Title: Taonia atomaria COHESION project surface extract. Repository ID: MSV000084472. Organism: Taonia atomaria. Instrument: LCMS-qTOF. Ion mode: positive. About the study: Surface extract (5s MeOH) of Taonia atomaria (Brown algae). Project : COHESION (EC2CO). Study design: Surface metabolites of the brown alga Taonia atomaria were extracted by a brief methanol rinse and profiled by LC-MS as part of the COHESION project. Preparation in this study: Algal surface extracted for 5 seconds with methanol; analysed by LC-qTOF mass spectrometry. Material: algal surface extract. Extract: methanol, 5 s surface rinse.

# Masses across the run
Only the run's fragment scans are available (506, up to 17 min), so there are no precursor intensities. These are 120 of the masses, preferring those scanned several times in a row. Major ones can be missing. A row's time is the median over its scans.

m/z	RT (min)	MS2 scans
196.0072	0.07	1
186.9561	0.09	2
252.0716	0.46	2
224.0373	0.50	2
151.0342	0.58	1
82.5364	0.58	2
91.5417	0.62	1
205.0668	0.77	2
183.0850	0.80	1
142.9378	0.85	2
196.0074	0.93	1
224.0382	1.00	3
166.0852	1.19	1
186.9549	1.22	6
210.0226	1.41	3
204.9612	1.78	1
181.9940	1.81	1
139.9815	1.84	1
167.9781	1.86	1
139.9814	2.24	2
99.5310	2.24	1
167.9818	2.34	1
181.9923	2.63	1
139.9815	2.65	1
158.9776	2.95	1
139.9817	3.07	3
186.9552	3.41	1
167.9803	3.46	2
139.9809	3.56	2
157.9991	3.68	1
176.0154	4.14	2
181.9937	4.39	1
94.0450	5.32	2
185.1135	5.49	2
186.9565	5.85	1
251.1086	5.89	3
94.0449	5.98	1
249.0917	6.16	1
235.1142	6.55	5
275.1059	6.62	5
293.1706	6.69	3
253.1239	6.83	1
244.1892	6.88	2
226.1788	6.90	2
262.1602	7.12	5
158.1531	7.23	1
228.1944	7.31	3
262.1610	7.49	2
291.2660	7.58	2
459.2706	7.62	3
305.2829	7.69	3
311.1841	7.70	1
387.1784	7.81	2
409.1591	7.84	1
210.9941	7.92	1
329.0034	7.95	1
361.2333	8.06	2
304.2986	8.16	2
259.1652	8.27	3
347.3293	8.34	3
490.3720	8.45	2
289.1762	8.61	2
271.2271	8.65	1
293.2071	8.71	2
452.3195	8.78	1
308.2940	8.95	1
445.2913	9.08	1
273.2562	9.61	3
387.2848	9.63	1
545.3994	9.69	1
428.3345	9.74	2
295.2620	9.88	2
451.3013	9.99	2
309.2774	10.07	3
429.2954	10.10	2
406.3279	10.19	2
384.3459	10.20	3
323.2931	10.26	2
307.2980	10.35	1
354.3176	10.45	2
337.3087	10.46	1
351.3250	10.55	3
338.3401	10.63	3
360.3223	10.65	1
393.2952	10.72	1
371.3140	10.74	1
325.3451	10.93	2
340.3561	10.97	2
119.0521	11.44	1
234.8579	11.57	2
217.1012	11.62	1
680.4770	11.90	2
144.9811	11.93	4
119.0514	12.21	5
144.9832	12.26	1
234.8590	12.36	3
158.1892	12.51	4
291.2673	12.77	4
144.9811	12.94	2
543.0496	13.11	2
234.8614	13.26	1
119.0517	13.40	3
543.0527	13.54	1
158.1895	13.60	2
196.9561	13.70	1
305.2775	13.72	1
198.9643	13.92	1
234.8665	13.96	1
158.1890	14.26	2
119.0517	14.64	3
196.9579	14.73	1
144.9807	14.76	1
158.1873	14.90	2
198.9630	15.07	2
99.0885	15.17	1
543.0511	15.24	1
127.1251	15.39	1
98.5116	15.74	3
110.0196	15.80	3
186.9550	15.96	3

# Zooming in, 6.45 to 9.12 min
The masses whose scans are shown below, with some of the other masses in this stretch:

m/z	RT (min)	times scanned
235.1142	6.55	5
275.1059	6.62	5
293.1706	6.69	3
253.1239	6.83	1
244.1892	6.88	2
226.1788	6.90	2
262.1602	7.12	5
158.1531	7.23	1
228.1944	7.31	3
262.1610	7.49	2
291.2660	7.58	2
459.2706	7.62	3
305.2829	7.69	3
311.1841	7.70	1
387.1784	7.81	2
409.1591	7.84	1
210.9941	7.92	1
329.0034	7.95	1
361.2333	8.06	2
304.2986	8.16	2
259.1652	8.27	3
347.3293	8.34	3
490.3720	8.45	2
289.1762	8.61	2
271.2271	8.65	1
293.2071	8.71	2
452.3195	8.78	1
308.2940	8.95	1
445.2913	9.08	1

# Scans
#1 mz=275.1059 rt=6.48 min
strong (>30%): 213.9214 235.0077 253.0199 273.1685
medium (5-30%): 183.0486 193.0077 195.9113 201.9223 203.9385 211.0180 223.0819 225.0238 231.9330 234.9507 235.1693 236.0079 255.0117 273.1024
No annotation.

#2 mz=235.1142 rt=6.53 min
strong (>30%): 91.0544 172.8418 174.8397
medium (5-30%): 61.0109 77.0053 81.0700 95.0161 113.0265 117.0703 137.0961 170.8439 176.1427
By mass alone: 117.0703 C9H9+, 91.0544 C7H7+, 81.0700 C6H9+. Commonly read as 91.0544 (benzyl or tropylium), though other structures fit.

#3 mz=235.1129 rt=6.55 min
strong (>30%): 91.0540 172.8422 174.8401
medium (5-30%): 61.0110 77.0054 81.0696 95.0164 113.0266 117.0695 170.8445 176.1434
By mass alone: 117.0695 C9H9+, 91.0540 C7H7+, 81.0696 C6H9+. Commonly read as 91.0540 (benzyl or tropylium), though other structures fit.

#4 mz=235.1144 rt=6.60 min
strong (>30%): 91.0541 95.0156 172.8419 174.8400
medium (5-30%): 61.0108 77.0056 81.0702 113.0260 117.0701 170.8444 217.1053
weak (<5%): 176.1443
By mass alone: 117.0701 C9H9+, 91.0541 C7H7+, 81.0702 C6H9+. Commonly read as 91.0541 (benzyl or tropylium), though other structures fit.

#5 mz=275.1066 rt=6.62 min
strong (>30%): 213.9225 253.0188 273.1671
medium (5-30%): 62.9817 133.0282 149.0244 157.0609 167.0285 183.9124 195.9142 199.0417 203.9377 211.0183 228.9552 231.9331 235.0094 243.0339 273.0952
By mass alone: 157.0609 C6H9N2O3+.

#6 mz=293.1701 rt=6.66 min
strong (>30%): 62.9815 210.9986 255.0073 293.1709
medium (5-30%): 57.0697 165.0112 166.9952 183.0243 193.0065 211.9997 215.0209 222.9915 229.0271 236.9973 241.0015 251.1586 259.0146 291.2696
By mass alone: 57.0697 C4H9+.

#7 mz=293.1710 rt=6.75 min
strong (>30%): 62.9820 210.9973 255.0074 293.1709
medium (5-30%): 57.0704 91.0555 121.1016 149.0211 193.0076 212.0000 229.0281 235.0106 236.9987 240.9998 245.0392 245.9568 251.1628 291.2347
By mass alone: 121.1016 C9H13+, 57.0704 C4H9+.

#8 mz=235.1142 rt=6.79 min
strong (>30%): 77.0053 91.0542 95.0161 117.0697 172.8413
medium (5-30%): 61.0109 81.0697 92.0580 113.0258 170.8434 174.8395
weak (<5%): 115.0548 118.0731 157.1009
By mass alone: 117.0697 C9H9+, 91.0542 C7H7+, 81.0697 C6H9+. Commonly read as 91.0542 (benzyl or tropylium), though other structures fit.

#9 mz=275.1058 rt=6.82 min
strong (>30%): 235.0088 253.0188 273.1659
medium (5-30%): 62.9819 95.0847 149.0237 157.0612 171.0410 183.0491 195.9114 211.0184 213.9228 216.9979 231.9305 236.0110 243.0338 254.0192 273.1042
Best ion formula, uncertain: C14H20NaO2S+. This ion alone may not settle the call. Much of the strong signal is not assigned to this ion.

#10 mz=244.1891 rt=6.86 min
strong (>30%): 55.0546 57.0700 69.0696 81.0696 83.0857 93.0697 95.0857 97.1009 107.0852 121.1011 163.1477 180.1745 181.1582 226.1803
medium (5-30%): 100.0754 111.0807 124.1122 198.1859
Level 3: related to the [M+H]+ ion of Brassylic acid, O=C(O)CCCCCCCCCCCC(=O)O, with +HN -O (-0.9840 Da). Likely C13H25NO3, observed as [M+H]+. Most simply O replaced by NH (such as acid to amide), position undetermined. Treat the relationship as a lead only.
Peak assignments:
  226.1803: C13H24NO2+
  198.1859: C12H24NO+
  181.1582: C12H21O+
  180.1745: C12H22N+
  163.1477: C12H19+
  124.1122: C8H14N+
  121.1011: C9H13+
  111.0807: C7H11O+
  107.0852: C8H11+
  100.0754: C5H10NO+
  97.1009: C7H13+
  95.0857: C7H11+
  93.0697: C7H9+
  83.0857: C6H11+
  81.0696: C6H9+
  69.0696: C5H9+
  57.0700: C4H9+
  55.0546: C4H7+

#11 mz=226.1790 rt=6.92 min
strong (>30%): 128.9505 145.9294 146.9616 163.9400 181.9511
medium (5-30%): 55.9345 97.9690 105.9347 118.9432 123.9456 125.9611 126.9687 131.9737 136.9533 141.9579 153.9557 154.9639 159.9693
Composition C13H24NO2+; not identified further. This ion alone may not settle the call. Much of the strong signal is not assigned to this ion.

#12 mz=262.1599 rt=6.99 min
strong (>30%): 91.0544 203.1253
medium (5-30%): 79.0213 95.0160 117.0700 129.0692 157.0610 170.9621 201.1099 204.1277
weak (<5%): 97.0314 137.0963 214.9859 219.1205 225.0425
By mass alone: 129.0692 C10H9+, 117.0700 C9H9+, 91.0544 C7H7+. Commonly read as 91.0544 (benzyl or tropylium), though other structures fit.

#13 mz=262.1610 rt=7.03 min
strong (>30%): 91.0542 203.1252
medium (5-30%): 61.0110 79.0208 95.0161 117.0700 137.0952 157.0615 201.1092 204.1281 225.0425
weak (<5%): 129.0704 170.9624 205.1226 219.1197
By mass alone: 117.0700 C9H9+, 91.0542 C7H7+. Commonly read as 91.0542 (benzyl or tropylium), though other structures fit.

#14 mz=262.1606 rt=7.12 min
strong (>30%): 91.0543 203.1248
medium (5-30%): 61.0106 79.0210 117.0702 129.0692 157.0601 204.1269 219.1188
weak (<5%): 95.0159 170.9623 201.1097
By mass alone: 129.0692 C10H9+, 117.0702 C9H9+, 91.0543 C7H7+. Commonly read as 91.0543 (benzyl or tropylium), though other structures fit.

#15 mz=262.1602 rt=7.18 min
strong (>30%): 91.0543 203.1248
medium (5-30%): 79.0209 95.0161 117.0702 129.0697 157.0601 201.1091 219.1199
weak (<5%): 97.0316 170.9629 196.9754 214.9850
By mass alone: 129.0697 C10H9+, 117.0702 C9H9+, 91.0543 C7H7+. Commonly read as 91.0543 (benzyl or tropylium), though other structures fit.

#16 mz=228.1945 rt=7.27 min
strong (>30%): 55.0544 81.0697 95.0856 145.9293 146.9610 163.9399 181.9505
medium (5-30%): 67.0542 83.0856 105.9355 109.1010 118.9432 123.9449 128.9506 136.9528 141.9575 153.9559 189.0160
C13H26NO2+; most likely C13H22O2 as [M+NH4]+. No structure assigned. Much of the strong signal is not assigned to this ion.

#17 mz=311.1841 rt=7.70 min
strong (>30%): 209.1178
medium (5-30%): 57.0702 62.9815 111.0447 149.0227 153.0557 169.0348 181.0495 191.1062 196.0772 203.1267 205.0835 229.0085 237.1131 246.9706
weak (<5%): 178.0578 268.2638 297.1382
Best ion formula, uncertain: C17H27O5+. This spectrum alone may not be enough to confirm it. Confidence 0.59.
Peak assignments:
  237.1131: C13H17O4+
  209.1178: C12H17O3+
  203.1267: C10H19O4+
  191.1062: C12H15O2+
  181.0495: C9H9O4+
  149.0227: C8H5O3+
  111.0447: C6H7O2+
  57.0702: C4H9+

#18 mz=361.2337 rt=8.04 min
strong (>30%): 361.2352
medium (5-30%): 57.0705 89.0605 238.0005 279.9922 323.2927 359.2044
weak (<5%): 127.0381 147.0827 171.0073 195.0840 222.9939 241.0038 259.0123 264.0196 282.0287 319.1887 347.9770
Best ion formula, uncertain: C20H34NaO4+. This scan alone may not settle the call.

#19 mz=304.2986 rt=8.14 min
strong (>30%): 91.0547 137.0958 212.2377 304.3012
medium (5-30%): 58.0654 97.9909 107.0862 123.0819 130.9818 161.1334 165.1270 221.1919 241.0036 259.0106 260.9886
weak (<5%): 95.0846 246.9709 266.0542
Composition C21H38N+; not identified further. Confidence 0.99. Likely class: Benzene and substituted derivatives.
Peak assignments:
  304.3012: precursor
  212.2377: C14H30N+
  161.1334: C12H17+
  107.0862: C8H11+
  95.0846: C7H11+
  91.0547: C7H7+
  58.0654: C3H8N+

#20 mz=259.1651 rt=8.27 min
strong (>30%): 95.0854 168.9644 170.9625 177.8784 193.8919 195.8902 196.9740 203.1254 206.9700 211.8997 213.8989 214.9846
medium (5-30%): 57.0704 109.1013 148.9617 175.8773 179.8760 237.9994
By mass alone: 109.1013 C8H13+, 95.0854 C7H11+, 57.0704 C4H9+.

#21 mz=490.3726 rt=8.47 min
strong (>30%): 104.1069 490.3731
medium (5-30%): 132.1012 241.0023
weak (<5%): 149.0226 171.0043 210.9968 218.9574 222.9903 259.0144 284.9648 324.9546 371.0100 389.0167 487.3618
Tentatively LDGCC 16:0, CCCCCCCCCCCCCCCC(=O)OCC(O)COC(OCC[N+](C)(C)C)C(=O)[O-] or a related isomer (C26H51NO7, [M+H]+). This scan alone may not settle the call. Confidence 0.69.
Chance of each structure:
  LDGCC 16:0, CCCCCCCCCCCCCCCC(=O)OCC(O)COC(OCC[N+](C)(C)C)C(=O)[O-] as [M+H]+ (0.12)
  LDGCC 16:0, CCCCCCCCCCCCCCCC(=O)OCC(O)COC(OCC[N+](C)(C)C)C(=O)O as [M]+ (0.04)
  other (0.84)
Peak assignments:
  490.3731: precursor
  149.0226: C8H5O3+
  132.1012: C6H14NO2+
  104.1069: C5H14NO+

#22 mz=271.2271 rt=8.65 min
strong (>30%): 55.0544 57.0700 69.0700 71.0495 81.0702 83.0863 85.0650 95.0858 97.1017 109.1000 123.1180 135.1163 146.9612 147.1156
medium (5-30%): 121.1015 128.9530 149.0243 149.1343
By mass alone: 97.1017 C7H13+, 95.0858 C7H11+, 85.0650 C5H9O+, 83.0863 C6H11+, 81.0702 C6H9+, 71.0495 C4H7O+, 69.0700 C5H9+, 57.0700 C4H9+, 55.0544 C4H7+.

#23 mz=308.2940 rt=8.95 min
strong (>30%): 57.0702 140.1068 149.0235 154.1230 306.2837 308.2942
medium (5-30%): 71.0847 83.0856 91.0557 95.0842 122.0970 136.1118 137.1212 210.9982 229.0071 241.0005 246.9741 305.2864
By mass alone: 154.1230 C9H16NO+, 136.1118 C9H14N+, 122.0970 C8H12N+, 83.0856 C6H11+, 71.0847 C5H11+, 57.0702 C4H9+. Candidate ion formulas, none certain: C20H38NO+, score 0.40.

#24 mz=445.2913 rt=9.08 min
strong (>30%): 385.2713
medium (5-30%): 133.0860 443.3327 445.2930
C25H42NaO5+; most likely C25H42O5 as [M+Na]+. No structure assigned. Confidence 0.95.
Peak assignments:
  445.2930: precursor
  385.2713: C23H38NaO3+

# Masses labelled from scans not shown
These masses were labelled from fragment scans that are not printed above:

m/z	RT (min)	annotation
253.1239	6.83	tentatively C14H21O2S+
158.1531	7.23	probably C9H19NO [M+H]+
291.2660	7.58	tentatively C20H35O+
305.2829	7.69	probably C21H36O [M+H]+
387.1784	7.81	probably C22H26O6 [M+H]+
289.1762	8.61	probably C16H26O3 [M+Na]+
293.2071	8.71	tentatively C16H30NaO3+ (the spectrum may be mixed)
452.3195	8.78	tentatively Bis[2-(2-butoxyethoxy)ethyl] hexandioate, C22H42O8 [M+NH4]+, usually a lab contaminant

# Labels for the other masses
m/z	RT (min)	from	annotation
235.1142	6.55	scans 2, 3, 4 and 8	not assigned
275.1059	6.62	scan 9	tentatively C14H20NaO2S+ (the spectrum may be mixed)
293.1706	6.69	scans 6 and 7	not assigned
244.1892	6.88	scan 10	probably C13H25NO3 [M+H]+
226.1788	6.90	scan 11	probably C13H24NO2+ (the spectrum may be mixed)
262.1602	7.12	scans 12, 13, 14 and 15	not assigned
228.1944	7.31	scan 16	probably C13H22O2 [M+NH4]+ (the spectrum may be mixed)
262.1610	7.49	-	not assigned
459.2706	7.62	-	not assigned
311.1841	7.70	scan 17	tentatively C17H27O5+
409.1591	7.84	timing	probably [M+Na]+ of the molecule that gives 387.1784 (C22H26O6)
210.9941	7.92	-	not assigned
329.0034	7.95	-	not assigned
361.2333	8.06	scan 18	tentatively C20H34NaO4+
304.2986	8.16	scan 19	C21H38N+
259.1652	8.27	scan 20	not assigned
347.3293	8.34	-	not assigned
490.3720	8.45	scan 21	tentatively LDGCC 16:0 or an isomer, C26H51NO7 [M+H]+
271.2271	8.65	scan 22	not assigned
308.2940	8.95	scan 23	not assigned
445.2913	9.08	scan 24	probably C25H42O5 [M+Na]+

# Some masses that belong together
- At 7.81 min, 2 masses probably come from one molecule, C22H26O6: 387.1784 [M+H]+ and 409.1591 [M+Na]+.